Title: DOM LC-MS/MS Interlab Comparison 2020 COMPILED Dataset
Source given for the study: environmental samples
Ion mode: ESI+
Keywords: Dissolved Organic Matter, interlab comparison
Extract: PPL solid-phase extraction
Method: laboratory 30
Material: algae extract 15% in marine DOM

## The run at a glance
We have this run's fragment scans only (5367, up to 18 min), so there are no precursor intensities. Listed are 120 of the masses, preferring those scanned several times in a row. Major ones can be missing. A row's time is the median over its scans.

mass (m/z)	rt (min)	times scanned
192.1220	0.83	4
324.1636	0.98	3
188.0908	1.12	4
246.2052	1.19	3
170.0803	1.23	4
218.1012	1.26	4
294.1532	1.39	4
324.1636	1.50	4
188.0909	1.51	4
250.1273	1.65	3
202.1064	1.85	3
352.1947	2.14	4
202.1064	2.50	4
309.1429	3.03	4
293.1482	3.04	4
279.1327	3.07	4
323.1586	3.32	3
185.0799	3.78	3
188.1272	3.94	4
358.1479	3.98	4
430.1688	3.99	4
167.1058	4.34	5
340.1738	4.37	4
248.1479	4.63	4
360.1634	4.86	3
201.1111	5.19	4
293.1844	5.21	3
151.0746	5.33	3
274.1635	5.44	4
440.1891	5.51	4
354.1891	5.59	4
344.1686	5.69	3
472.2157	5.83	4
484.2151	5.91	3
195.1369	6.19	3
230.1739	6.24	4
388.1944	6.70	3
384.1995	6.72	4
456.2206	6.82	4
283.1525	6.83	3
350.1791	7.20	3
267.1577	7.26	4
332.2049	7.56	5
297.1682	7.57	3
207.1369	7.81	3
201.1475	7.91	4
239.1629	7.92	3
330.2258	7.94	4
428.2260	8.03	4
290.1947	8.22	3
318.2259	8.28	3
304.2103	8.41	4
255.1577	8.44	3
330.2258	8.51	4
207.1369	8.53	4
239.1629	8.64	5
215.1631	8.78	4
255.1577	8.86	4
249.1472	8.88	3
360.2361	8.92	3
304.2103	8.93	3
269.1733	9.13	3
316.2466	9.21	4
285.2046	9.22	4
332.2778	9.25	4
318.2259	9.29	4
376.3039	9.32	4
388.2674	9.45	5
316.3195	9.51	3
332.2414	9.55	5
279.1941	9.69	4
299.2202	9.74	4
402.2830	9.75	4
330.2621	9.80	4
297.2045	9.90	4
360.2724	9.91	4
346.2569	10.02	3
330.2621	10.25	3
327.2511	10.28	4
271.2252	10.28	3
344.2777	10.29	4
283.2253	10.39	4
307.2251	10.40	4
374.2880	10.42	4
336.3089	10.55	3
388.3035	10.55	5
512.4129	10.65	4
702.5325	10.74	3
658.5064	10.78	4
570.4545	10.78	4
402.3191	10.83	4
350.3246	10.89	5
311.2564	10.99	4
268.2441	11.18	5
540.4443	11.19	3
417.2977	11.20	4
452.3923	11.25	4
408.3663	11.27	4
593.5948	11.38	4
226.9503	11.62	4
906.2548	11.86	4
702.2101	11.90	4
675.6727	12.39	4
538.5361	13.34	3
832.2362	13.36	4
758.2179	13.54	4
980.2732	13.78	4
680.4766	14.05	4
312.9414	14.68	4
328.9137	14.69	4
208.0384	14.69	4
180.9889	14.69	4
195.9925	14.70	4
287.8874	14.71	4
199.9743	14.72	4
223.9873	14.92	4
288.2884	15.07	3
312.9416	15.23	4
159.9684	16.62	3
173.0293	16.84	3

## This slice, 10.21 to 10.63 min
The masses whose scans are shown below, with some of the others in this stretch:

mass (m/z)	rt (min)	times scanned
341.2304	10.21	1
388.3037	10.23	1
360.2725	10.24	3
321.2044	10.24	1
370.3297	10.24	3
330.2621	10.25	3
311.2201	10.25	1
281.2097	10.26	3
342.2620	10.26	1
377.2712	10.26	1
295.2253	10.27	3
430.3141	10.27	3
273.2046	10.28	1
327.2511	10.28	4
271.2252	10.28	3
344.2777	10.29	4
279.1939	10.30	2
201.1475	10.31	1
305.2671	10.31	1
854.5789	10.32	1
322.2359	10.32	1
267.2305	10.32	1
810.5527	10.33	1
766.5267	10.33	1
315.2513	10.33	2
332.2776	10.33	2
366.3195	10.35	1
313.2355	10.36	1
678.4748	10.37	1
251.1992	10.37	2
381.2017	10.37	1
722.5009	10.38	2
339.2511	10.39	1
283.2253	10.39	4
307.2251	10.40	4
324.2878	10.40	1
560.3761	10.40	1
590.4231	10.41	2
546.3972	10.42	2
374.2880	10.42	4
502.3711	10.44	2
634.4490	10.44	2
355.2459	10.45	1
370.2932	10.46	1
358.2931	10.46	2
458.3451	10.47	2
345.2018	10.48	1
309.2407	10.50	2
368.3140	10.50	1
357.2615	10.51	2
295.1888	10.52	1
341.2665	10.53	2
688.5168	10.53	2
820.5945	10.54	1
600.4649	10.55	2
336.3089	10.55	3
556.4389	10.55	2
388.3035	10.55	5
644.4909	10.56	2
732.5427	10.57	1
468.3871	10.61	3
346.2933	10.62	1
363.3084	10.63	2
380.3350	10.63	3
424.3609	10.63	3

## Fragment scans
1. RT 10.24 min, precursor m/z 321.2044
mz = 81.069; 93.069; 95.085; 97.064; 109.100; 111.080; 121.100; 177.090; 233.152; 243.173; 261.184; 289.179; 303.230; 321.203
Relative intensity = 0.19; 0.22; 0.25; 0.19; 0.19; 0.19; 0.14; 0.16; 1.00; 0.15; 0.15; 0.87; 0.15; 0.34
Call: Composition C19H29O4+; not identified further. Estimated probability 1.00.
Peak assignments:
  321.203 C19H29O4+ (precursor)
  289.179 C18H25O3+ loss of CH4O
  261.184 C17H25O2+ loss of C2H4O2
  243.173 C17H23O+ loss of C2H6O3
  233.152 C15H21O2+ loss of C4H8O2
  177.090 C11H13O2+
  121.100 C9H13+
  111.080 C7H11O+
  109.100 C8H13+
  97.064 C6H9O+
  95.085 C7H11+
  93.069 C7H9+
  81.069 C6H9+

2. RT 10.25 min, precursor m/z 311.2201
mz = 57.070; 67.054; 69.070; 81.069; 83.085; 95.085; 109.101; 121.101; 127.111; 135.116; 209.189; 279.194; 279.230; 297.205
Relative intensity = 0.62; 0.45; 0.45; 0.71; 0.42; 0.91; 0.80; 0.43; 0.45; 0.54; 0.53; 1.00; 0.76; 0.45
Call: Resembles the [M+H]+ spectrum of FA 18:2;O (m/z 297.2424); the precursor differs by +O -H2. So [M+H]+ of C18H30O4. The scaffold is a hypothesis.
Peak assignments:
  135.116 C10H15+
  121.101 C9H13+
  109.101 C8H13+
  95.085 C7H11+
  83.085 C6H11+
  81.069 C6H9+
  69.070 C5H9+
  67.054 C5H7+
  57.070 C4H9+

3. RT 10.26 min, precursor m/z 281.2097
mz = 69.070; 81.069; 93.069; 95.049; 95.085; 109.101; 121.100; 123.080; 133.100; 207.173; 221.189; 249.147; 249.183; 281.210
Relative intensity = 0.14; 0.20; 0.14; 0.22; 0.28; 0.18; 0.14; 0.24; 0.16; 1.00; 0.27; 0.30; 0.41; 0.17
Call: Level 3: related to the [M+H]+ ion of Methyl jasmonate, CCC=CCC1C(=O)CCC1CC(=O)OC, with +C4H8 (+56.0626 Da). So [M+H]+ of C17H28O3. The link is tentative.
Peak assignments:
  281.210 C17H29O3+ (precursor)
  249.183 C16H25O2+ loss of CH4O
  221.189 C15H25O+ loss of C2H4O2
  207.173 C14H23O+ loss of C3H6O2
  133.100 C10H13+
  123.080 C8H11O+
  121.100 C9H13+
  109.101 C8H13+
  95.085 C7H11+
  95.049 C6H7O+
  93.069 C7H9+
  81.069 C6H9+
  69.070 C5H9+

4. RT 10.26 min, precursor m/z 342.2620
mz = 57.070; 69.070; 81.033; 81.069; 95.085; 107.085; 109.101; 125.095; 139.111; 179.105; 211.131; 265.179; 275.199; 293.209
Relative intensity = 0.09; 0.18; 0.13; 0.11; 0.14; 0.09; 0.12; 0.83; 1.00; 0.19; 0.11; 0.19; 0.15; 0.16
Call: Composition C19H36NO4+; not identified further. Estimated probability 1.00.
Peak assignments:
  293.209 C18H29O3+
  275.199 C18H27O2+
  265.179 C16H25O3+
  211.131 C12H19O3+
  179.105 C11H15O2+
  139.111 C9H15O+
  125.095 C8H13O+
  109.101 C8H13+
  107.085 C8H11+
  95.085 C7H11+
  81.069 C6H9+
  81.033 C5H5O+
  69.070 C5H9+
  57.070 C4H9+

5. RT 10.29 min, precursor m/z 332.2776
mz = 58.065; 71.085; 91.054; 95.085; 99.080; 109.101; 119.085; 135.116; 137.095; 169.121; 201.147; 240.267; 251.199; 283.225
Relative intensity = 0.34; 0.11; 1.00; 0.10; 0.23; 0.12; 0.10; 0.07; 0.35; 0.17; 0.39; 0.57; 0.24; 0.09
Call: Tentative composition C18H38NO4+. Estimated probability 0.80.
Peak assignments:
  283.225 C17H31O3+
  251.199 C16H27O2+
  240.267 C16H34N+ loss of C2H4O4
  201.147 C11H21O3+
  169.121 C10H17O2+
  137.095 C9H13O+
  135.116 C10H15+
  119.085 C9H11+
  109.101 C8H13+
  99.080 C6H11O+
  95.085 C7H11+
  91.054 C7H7+
  71.085 C5H11+

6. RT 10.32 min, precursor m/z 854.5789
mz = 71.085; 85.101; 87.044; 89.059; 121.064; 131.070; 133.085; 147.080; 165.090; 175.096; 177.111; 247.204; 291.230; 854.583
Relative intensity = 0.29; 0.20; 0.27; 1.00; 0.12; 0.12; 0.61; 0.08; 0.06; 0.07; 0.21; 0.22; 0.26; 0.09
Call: [M+NH4]+ of C43H80O15; a weak lead is CCCCCCCCCc1ccc(OCCOCCOCCOCCOCCOCCOCCOCCOCCOCCOCCOCCOCCOCCO)cc1 or something close to it. Estimated probability 0.52. Likely class: Phenol ethers.
Peak assignments:
  854.583 C43H84NO15+ (precursor)
  291.230 C19H31O2+
  247.204 C17H27O+
  177.111 C8H17O4+
  175.096 C8H15O4+
  165.090 C10H13O2+
  147.080 C10H11O+
  133.085 C6H13O3+
  131.070 C6H11O3+
  121.064 C8H9O+
  89.059 C4H9O2+
  87.044 C4H7O2+
  85.101 C6H13+
  71.085 C5H11+
Chance of each structure for C43H80O15 [M+NH4]+:
  33% CCCCCCCCCc1ccc(OCCOCCOCCOCCOCCOCCOCCOCCOCCOCCOCCOCCOCCOCCO)cc1
  6% CCC(C)CCC(CC)c1ccc(OCCOCCOCCOCCOCCOCCOCCOCCOCCOCCOCCOCCOCCOCCO)cc1
  4% CCCCCCC(C)(C)c1ccc(OCCOCCOCCOCCOCCOCCOCCOCCOCCOCCOCCOCCOCCOCCO)cc1
  57% something else

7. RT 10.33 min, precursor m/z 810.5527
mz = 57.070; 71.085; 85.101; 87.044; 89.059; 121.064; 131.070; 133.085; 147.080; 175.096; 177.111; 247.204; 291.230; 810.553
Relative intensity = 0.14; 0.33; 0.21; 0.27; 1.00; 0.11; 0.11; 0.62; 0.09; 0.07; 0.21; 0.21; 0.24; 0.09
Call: [M+NH4]+ of C41H76O14; a weak lead is CCCCCCCCCc1ccc(OCCOCCOCCOCCOCCOCCOCCOCCOCCOCCOCCOCCOCCO)cc1 or something close to it. Estimated probability 0.52.
Peak assignments:
  810.553 C41H80NO14+ (precursor)
  291.230 C19H31O2+
  247.204 C17H27O+
  177.111 C8H17O4+
  175.096 C8H15O4+
  147.080 C10H11O+
  133.085 C6H13O3+
  131.070 C6H11O3+
  121.064 C8H9O+
  89.059 C4H9O2+
  87.044 C4H7O2+
  85.101 C6H13+
  71.085 C5H11+
  57.070 C4H9+
Chance of each structure for C41H76O14 [M+NH4]+:
  23% CCCCCCCCCc1ccc(OCCOCCOCCOCCOCCOCCOCCOCCOCCOCCOCCOCCOCCO)cc1
  5% CCCCCCC(C)(C)c1ccc(OCCOCCOCCOCCOCCOCCOCCOCCOCCOCCOCCOCCOCCO)cc1
  5% CCC(C)CCC(CC)c1ccc(OCCOCCOCCOCCOCCOCCOCCOCCOCCOCCOCCOCCOCCO)cc1
  3% CCCCCC(C)(CC)c1ccc(OCCOCCOCCOCCOCCOCCOCCOCCOCCOCCOCCOCCOCCO)cc1
  64% something else

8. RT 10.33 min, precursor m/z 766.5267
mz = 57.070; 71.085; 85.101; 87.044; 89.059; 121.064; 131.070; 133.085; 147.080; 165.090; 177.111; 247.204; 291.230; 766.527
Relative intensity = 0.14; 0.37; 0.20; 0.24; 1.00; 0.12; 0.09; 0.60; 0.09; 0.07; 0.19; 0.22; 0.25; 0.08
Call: [M+NH4]+ of C39H72O13; a weak lead is CCCCCCCCCc1ccc(OCCOCCOCCOCCOCCOCCOCCOCCOCCOCCOCCOCCO)cc1 or something close to it. Estimated probability 0.52.
Peak assignments:
  766.527 C39H76NO13+ (precursor)
  291.230 C19H31O2+
  247.204 C17H27O+
  177.111 C8H17O4+
  165.090 C10H13O2+
  147.080 C10H11O+
  133.085 C6H13O3+
  131.070 C6H11O3+
  121.064 C8H9O+
  89.059 C4H9O2+
  87.044 C4H7O2+
  85.101 C6H13+
  71.085 C5H11+
  57.070 C4H9+
Chance of each structure for C39H72O13 [M+NH4]+:
  33% CCCCCCCCCc1ccc(OCCOCCOCCOCCOCCOCCOCCOCCOCCOCCOCCOCCO)cc1
  4% CCCCCCC(C)(C)c1ccc(OCCOCCOCCOCCOCCOCCOCCOCCOCCOCCOCCOCCO)cc1
  63% something else

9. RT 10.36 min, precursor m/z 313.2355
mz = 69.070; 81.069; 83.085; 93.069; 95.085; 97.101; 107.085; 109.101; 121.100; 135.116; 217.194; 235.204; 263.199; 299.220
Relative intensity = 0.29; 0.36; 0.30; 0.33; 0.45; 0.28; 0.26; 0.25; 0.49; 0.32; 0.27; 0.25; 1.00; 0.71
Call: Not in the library, but it fragments like Acaranoic acid (CCCCCCCCCCC1CC(C(=O)O)C(C)C(=O)O1) offset by +14.0157 = +CH2. Likely C18H32O4, observed as [M+H]+. Treat the relationship as a lead only.
Peak assignments:
  263.199 C17H27O2+
  235.204 C16H27O+ loss of C2H6O3
  217.194 C16H25+
  135.116 C10H15+
  121.100 C9H13+
  109.101 C8H13+
  107.085 C8H11+
  97.101 C7H13+
  95.085 C7H11+
  93.069 C7H9+
  83.085 C6H11+
  81.069 C6H9+
  69.070 C5H9+

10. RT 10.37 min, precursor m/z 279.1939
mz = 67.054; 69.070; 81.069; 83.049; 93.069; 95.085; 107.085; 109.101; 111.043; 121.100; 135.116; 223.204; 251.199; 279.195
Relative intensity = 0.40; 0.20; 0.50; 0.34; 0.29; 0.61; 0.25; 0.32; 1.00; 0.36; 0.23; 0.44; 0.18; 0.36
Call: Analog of FA 18:4; mass difference +1.9793, +O -CH2. Likely C17H26O3, observed as [M+H]+. The formula is firmer than the structure.
Peak assignments:
  279.195 C17H27O3+ (precursor)
  135.116 C10H15+
  121.100 C9H13+
  111.043 C6H7O2+
  109.101 C8H13+
  107.085 C8H11+
  95.085 C7H11+
  93.069 C7H9+
  83.049 C5H7O+
  81.069 C6H9+
  69.070 C5H9+
  67.054 C5H7+

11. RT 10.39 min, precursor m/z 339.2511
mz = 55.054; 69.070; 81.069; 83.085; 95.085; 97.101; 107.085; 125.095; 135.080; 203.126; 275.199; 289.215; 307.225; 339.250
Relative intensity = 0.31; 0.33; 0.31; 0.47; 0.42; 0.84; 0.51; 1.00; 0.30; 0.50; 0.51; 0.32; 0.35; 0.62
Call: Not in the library, but it fragments like FA 18:2;O offset by +42.0106 = +C2H2O. Formula C20H34O4, [M+H]+. The formula is firmer than the structure.
Peak assignments:
  339.250 C20H35O4+ (precursor)
  135.080 C9H11O+
  125.095 C8H13O+
  107.085 C8H11+
  97.101 C7H13+
  95.085 C7H11+
  83.085 C6H11+
  81.069 C6H9+
  69.070 C5H9+
  55.054 C4H7+

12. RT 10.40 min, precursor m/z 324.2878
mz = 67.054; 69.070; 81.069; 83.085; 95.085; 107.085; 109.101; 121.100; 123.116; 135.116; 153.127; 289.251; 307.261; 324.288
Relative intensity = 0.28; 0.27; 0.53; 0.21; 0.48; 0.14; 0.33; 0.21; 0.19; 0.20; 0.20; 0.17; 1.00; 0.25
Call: Composition C20H38NO2+; not identified further. Estimated probability 1.00.
Peak assignments:
  324.288 C20H38NO2+ (precursor)
  307.261 C20H35O2+ loss of NH3
  289.251 C20H33O+ loss of H2O + NH3
  153.127 C10H17O+
  135.116 C10H15+
  123.116 C9H15+
  121.100 C9H13+
  109.101 C8H13+
  107.085 C8H11+
  95.085 C7H11+
  83.085 C6H11+
  81.069 C6H9+
  69.070 C5H9+
  67.054 C5H7+

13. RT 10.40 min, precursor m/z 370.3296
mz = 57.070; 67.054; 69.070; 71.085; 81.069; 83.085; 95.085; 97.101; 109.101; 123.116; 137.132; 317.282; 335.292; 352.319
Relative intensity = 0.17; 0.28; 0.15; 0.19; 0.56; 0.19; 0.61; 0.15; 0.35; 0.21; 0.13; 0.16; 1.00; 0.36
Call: Composition C22H44NO3+; not identified further. Estimated probability 0.99.
Peak assignments:
  352.319 C22H42NO2+ loss of H2O
  335.292 C22H39O2+ loss of H2O + NH3
  317.282 C22H37O+ loss of 2 H2O + NH3
  137.132 C10H17+
  123.116 C9H15+
  109.101 C8H13+
  97.101 C7H13+
  95.085 C7H11+
  83.085 C6H11+
  81.069 C6H9+
  71.085 C5H11+
  69.070 C5H9+
  67.054 C5H7+
  57.070 C4H9+

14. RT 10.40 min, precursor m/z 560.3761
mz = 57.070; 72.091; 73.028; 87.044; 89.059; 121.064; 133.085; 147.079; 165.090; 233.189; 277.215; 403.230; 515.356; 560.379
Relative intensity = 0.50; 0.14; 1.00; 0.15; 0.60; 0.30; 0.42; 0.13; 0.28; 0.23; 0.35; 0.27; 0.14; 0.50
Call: C29H54NO9+; most likely C29H50O9 as [M+NH4]+. No structure assigned. Estimated probability 0.82. Likely class: Benzene and substituted derivatives.
Peak assignments:
  560.379 C29H54NO9+ (precursor)
  515.356 C28H51O8+ loss of CH3NO
  403.230 C20H35O8+
  277.215 C18H29O2+
  233.189 C16H25O+
  165.090 C10H13O2+
  147.079 C10H11O+
  133.085 C6H13O3+
  121.064 C8H9O+
  89.059 C4H9O2+
  87.044 C4H7O2+
  73.028 C3H5O2+
  57.070 C4H9+
Chance of each structure for C29H50O9 [M+NH4]+:
  16% CC(C)(C)CC(C)(C)c1ccc(OCCOCCOCCOCCOCCOCCOCCOC=O)cc1 (in silico)
  84% something else

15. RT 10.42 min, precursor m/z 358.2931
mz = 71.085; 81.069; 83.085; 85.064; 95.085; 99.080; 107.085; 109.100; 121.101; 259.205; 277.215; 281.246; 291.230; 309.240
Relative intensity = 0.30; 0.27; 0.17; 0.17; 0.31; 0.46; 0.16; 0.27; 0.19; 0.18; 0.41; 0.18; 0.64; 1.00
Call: Composition C20H40NO4+; not identified further. Estimated probability 0.99.
Peak assignments:
  309.240 C19H33O3+
  291.230 C19H31O2+
  281.246 C18H33O2+ loss of C2H7NO2
  277.215 C18H29O2+
  259.205 C18H27O+
  121.101 C9H13+
  109.100 C8H13+
  107.085 C8H11+
  99.080 C6H11O+
  95.085 C7H11+
  85.064 C5H9O+
  83.085 C6H11+
  81.069 C6H9+
  71.085 C5H11+

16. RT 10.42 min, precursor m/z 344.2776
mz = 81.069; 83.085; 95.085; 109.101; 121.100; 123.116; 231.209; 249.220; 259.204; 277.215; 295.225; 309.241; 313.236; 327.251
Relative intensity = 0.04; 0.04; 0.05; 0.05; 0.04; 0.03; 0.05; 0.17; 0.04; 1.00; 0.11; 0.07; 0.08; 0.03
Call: Composition C19H38NO4+; not identified further. Estimated probability 1.00.
Peak assignments:
  313.236 C18H33O4+ loss of CH5N
  309.241 C19H33O3+ loss of H2O + NH3
  295.225 C18H31O3+
  277.215 C18H29O2+
  259.204 C18H27O+
  249.220 C17H29O+
  231.209 C17H27+
  109.101 C8H13+
  95.085 C7H11+

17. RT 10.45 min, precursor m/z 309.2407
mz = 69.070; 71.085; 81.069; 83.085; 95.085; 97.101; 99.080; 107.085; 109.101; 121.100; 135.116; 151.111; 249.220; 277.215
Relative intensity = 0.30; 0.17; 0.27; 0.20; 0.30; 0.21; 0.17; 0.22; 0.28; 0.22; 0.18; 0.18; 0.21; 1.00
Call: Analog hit: FA 18:1;O methyl ester | [M+H-H2O]+ | delta +13.9793 | +O -H2. Ion formula C19H33O3+. Suggests CH2 oxidized to a carbonyl. Treat the relationship as a lead only.
Peak assignments:
  277.215 C18H29O2+ loss of CH4O
  151.111 C10H15O+
  135.116 C10H15+
  121.100 C9H13+
  109.101 C8H13+
  107.085 C8H11+
  99.080 C6H11O+
  97.101 C7H13+
  95.085 C7H11+
  83.085 C6H11+
  81.069 C6H9+
  71.085 C5H11+
  69.070 C5H9+

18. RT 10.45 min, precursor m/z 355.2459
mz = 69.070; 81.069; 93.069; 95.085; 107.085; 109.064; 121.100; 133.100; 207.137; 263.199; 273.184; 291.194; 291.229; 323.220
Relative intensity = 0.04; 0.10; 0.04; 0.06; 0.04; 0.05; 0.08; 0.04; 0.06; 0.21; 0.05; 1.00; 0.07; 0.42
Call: C20H35O5+; most likely C20H34O5 as [M+H]+. No structure assigned. Estimated probability 0.93.
Peak assignments:
  323.220 C19H31O4+ loss of CH4O
  291.194 C18H27O3+
  273.184 C18H25O2+
  263.199 C17H27O2+ loss of C3H8O3
  207.137 C13H19O2+
  133.100 C10H13+
  121.100 C9H13+
  109.064 C7H9O+
  95.085 C7H11+
  93.069 C7H9+
  81.069 C6H9+
  69.070 C5H9+

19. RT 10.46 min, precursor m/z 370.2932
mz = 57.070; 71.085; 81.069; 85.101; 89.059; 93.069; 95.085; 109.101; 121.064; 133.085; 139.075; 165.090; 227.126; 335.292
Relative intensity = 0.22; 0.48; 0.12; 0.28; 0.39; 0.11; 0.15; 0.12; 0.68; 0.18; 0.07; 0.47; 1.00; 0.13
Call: C21H40NO4+; most likely C21H36O4 as [M+NH4]+. No structure assigned. Estimated probability 0.93. Likely class: Phenol ethers.
Peak assignments:
  227.126 C12H19O4+
  165.090 C10H13O2+
  139.075 C8H11O2+
  121.064 C8H9O+
  109.101 C8H13+
  95.085 C7H11+
  93.069 C7H9+
  85.101 C6H13+
  81.069 C6H9+
  71.085 C5H11+
  57.070 C4H9+

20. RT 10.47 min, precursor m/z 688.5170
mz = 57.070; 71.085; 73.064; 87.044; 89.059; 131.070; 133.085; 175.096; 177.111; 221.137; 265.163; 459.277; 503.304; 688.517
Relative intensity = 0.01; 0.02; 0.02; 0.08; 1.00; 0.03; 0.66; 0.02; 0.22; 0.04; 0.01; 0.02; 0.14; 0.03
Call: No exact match. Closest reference: Polidocanol, CCCCCCCCCCCCOCCOCCOCCOCCOCCOCCOCCOCCOCCO ([M+NH4]+ 600.4681), shifted by +88.0524 (+C4H8O2). Likely C34H70O12, observed as [M+NH4]+. Treat the relationship as a lead only.
Peak assignments:
  688.517 C34H74NO12+ (precursor)
  503.304 C22H47O12+
  459.277 C20H43O11+
  265.163 C12H25O6+
  221.137 C10H21O5+
  177.111 C8H17O4+
  175.096 C8H15O4+
  133.085 C6H13O3+
  131.070 C6H11O3+
  89.059 C4H9O2+
  87.044 C4H7O2+
  73.064 C4H9O+
  71.085 C5H11+
  57.070 C4H9+

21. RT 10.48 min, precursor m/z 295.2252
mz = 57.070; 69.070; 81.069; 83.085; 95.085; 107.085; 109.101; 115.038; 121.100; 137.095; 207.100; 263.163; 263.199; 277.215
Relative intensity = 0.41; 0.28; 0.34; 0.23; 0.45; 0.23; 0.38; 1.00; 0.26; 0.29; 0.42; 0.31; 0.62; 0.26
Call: Composition C18H31O3+; not identified further. Estimated probability 1.00.
Peak assignments:
  277.215 C18H29O2+ loss of H2O
  263.199 C17H27O2+ loss of CH4O
  137.095 C9H13O+
  121.100 C9H13+
  115.038 C5H7O3+
  109.101 C8H13+
  107.085 C8H11+
  95.085 C7H11+
  83.085 C6H11+
  81.069 C6H9+
  69.070 C5H9+
  57.070 C4H9+

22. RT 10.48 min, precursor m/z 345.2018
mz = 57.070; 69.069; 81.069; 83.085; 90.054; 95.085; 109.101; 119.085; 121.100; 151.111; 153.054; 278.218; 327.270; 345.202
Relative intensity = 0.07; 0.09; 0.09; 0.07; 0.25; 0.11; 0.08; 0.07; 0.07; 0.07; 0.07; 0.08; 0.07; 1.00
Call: Composition C19H30NaO4+; not identified further. Another ion of the same compound would help confirm this. Estimated probability 0.95.
Peak assignments:
  345.202 C19H30NaO4+ (precursor)
  153.054 C8H9O3+
  151.111 C10H15O+
  121.100 C9H13+
  119.085 C9H11+
  109.101 C8H13+
  95.085 C7H11+
  83.085 C6H11+
  81.069 C6H9+
  69.069 C5H9+
  57.070 C4H9+

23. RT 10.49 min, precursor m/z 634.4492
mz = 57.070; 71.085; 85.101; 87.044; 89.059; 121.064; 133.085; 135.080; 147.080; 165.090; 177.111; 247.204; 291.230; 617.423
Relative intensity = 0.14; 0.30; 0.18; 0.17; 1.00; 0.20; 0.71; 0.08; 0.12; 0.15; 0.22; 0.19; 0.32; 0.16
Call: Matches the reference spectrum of Nonoxynol-9. Formula C33H60O10, ion [M+NH4]+, structure CCCCCCCCCc1ccc(OCCOCCOCCOCCOCCOCCOCCOCCOCCO)cc1. Class: Benzenoids > Phenol ethers.
Peak assignments:
  617.423 C33H61O10+ loss of NH3
  291.230 C19H31O2+ (piece *CCOCCOc1ccc(CCCCCCCCC)cc1)
  247.204 C17H27O+ (piece *CCOc1ccc(CCCCCCCCC)cc1)
  177.111 C8H17O4+ (piece *CCOCCOCCOCCO)
  165.090 C10H13O2+
  147.080 C10H11O+
  135.080 C9H11O+
  133.085 C6H13O3+ (piece *CCOCCOCCO)
  121.064 C8H9O+
  89.059 C4H9O2+ (piece *CCOCCO)
  87.044 C4H7O2+
  85.101 C6H13+ (piece *CCCCCC)
  71.085 C5H11+ (piece *CCCCC)
  57.070 C4H9+ (piece *CCCC)

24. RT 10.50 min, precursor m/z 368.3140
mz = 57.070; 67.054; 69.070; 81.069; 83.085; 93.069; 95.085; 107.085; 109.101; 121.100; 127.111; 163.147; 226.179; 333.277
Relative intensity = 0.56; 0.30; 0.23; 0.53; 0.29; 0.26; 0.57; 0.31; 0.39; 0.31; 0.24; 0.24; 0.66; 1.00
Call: C22H42NO3+; most likely C22H41NO3 as [M+H]+. No structure assigned. Estimated probability 0.76.
Peak assignments:
  333.277 C22H37O2+ loss of H2O + NH3
  226.179 C13H24NO2+
  163.147 C12H19+
  127.111 C8H15O+
  121.100 C9H13+
  109.101 C8H13+
  107.085 C8H11+
  95.085 C7H11+
  93.069 C7H9+
  83.085 C6H11+
  81.069 C6H9+
  69.070 C5H9+
  67.054 C5H7+
  57.070 C4H9+

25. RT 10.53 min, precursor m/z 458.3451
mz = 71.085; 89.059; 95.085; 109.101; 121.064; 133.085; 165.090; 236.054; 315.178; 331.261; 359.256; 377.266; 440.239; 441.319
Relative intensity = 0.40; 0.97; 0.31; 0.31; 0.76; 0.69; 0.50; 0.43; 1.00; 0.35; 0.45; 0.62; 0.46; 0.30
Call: Composition C25H48NO6+; not identified further. Estimated probability 0.99.
Peak assignments:
  441.319 C25H45O6+ loss of NH3
  377.266 C23H37O4+
  359.256 C23H35O3+
  331.261 C22H35O2+
  315.178 C16H27O6+
  165.090 C10H13O2+
  121.064 C8H9O+
  109.101 C8H13+
  95.085 C7H11+
  71.085 C5H11+

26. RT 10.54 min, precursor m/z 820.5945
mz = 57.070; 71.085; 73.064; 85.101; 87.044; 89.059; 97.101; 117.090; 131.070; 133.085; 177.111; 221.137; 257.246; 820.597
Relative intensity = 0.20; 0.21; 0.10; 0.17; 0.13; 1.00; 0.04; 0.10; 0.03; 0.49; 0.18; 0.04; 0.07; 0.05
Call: C40H86NO15+; most likely C40H82O15 as [M+NH4]+. No structure assigned. Estimated probability 0.88.
Peak assignments:
  820.597 C40H86NO15+ (precursor)
  257.246 C16H33O2+
  177.111 C8H17O4+
  133.085 C6H13O3+
  117.090 C6H13O2+
  89.059 C4H9O2+
  87.044 C4H7O2+
  85.101 C6H13+
  73.064 C4H9O+
  71.085 C5H11+
  57.070 C4H9+
Chance of each structure for C40H82O15 [M+NH4]+:
  42% CCCCCCCCCCCCOCCOCCOCCOCCOCCOCCOCCOCCOCCOCCOCCOCCOCCOCCO
  58% something else

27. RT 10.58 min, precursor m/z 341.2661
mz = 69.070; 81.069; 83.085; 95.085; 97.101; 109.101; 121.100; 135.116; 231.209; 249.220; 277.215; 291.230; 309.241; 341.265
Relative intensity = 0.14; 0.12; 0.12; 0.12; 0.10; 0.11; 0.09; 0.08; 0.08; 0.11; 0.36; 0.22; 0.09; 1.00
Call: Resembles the [M+H-H2O]+ spectrum of FA 18:1;O methyl ester (m/z 295.2632); the precursor differs by +CH2O2. Ion formula C20H37O4+. The link is tentative.
Peak assignments:
  341.265 C20H37O4+ (precursor)
  309.241 C19H33O3+ loss of CH4O
  291.230 C19H31O2+
  135.116 C10H15+
  121.100 C9H13+
  109.101 C8H13+
  97.101 C7H13+
  95.085 C7H11+
  83.085 C6H11+
  81.069 C6H9+
  69.070 C5H9+

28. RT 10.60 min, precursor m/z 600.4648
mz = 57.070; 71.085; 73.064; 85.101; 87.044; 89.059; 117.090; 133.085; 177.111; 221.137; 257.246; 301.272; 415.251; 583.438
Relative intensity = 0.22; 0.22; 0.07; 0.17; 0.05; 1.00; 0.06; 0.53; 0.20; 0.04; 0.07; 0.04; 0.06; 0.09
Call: Polidocanol, C30H62O10, [M+NH4]+, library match (level 2). SMILES C(COCCOCCOCCOCCOCCOCCOCCCCCCCCCCCC)OCCOCCO Chain isomers are possible. Belongs to Organic oxygen compounds / Organooxygen compounds.
Peak assignments:
  583.438 C30H63O10+ loss of NH3
  415.251 C18H39O10+
  301.272 C18H37O3+
  257.246 C16H33O2+
  221.137 C10H21O5+
  177.111 C8H17O4+
  133.085 C6H13O3+
  117.090 C6H13O2+
  89.059 C4H9O2+
  87.044 C4H7O2+
  85.101 C6H13+
  73.064 C4H9O+
  71.085 C5H11+
  57.070 C4H9+

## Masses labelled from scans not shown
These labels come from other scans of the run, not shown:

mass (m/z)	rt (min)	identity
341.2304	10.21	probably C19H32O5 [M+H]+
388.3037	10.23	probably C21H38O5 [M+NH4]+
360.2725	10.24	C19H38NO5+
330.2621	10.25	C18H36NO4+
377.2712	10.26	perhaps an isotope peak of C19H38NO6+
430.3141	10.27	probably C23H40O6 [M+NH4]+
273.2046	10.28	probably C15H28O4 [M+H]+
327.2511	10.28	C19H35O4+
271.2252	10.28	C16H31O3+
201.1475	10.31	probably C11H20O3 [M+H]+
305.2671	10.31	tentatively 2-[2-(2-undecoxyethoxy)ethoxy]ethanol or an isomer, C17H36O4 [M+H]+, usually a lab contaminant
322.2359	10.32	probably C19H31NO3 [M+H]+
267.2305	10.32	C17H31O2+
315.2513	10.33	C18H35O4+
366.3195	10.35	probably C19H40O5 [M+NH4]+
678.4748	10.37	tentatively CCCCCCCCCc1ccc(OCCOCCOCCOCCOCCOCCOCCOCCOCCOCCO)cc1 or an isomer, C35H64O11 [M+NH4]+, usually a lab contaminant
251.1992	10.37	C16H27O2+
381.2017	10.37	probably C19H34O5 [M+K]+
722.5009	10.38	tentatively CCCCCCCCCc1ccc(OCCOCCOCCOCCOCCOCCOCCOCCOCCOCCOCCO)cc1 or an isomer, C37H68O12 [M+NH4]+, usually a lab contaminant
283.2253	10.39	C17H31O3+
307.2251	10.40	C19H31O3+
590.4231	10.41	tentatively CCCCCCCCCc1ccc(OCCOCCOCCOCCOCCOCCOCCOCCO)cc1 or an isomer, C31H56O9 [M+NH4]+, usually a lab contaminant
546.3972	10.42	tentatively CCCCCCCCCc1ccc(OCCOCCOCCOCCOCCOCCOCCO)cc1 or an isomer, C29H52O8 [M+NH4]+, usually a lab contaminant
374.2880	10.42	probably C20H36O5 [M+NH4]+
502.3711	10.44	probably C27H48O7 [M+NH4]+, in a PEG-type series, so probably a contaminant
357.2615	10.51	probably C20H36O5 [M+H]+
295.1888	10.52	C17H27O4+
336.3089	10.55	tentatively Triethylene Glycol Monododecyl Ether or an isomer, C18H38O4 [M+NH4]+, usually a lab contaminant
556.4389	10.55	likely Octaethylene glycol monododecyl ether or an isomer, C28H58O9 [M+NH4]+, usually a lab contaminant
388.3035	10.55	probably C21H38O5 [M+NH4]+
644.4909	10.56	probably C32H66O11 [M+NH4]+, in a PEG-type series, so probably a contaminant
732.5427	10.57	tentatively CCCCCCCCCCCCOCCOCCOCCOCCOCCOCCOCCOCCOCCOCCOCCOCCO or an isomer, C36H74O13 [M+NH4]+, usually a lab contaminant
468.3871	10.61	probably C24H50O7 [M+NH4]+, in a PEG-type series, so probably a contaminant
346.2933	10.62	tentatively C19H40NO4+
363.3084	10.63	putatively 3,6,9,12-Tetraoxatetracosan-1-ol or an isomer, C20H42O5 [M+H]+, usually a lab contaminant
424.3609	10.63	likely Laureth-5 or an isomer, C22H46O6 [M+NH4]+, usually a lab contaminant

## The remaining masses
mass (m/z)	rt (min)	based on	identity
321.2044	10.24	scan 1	C19H29O4+
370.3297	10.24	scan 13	C22H44NO3+
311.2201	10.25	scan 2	probably C18H30O4 [M+H]+
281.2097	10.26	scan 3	probably C17H28O3 [M+H]+
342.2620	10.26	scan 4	C19H36NO4+
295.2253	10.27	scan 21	C18H31O3+
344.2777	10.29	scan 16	C19H38NO4+
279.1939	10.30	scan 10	probably C17H26O3 [M+H]+
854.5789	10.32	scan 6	tentatively CCCCCCCCCc1ccc(OCCOCCOCCOCCOCCOCCOCCOCCOCCOCCOCCOCCOCCOCCO)cc1 or an isomer, C43H80O15 [M+NH4]+, usually a lab contaminant
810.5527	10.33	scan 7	tentatively CCCCCCCCCc1ccc(OCCOCCOCCOCCOCCOCCOCCOCCOCCOCCOCCOCCOCCO)cc1 or an isomer, C41H76O14 [M+NH4]+, usually a lab contaminant
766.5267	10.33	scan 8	tentatively CCCCCCCCCc1ccc(OCCOCCOCCOCCOCCOCCOCCOCCOCCOCCOCCOCCO)cc1 or an isomer, C39H72O13 [M+NH4]+, usually a lab contaminant
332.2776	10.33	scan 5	tentatively C18H38NO4+
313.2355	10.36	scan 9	probably C18H32O4 [M+H]+
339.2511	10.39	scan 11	probably C20H34O4 [M+H]+
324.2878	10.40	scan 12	C20H38NO2+
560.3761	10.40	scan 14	probably C29H50O9 [M+NH4]+
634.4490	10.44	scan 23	putatively Nonoxynol-9, C33H60O10 [M+NH4]+, usually a lab contaminant
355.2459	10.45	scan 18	probably C20H34O5 [M+H]+
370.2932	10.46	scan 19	probably C21H36O4 [M+NH4]+
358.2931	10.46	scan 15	C20H40NO4+
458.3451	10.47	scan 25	C25H48NO6+, in a PEG-type series, so probably a contaminant
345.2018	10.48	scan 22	probably C19H30NaO4+
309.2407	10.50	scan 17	C19H33O3+
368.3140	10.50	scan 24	probably C22H41NO3 [M+H]+
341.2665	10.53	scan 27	C20H37O4+
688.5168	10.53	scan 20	probably C34H70O12 [M+NH4]+, in a PEG-type series, so probably a contaminant
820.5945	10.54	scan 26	probably C40H82O15 [M+NH4]+
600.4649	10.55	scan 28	putatively Polidocanol or an isomer, C30H62O10 [M+NH4]+, usually a lab contaminant
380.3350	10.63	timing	probably [M+NH4]+ of the molecule that gives 363.3084 (putatively 3,6,9,12-Tetraoxatetracosan-1-ol or an isomer), usually a lab contaminant

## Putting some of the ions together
- At 10.63 min, 2 masses probably come from one molecule, putatively 3,6,9,12-Tetraoxatetracosan-1-ol or an isomer (C20H42O5), usually a lab contaminant: 363.3084 [M+H]+ and 380.3350 [M+NH4]+.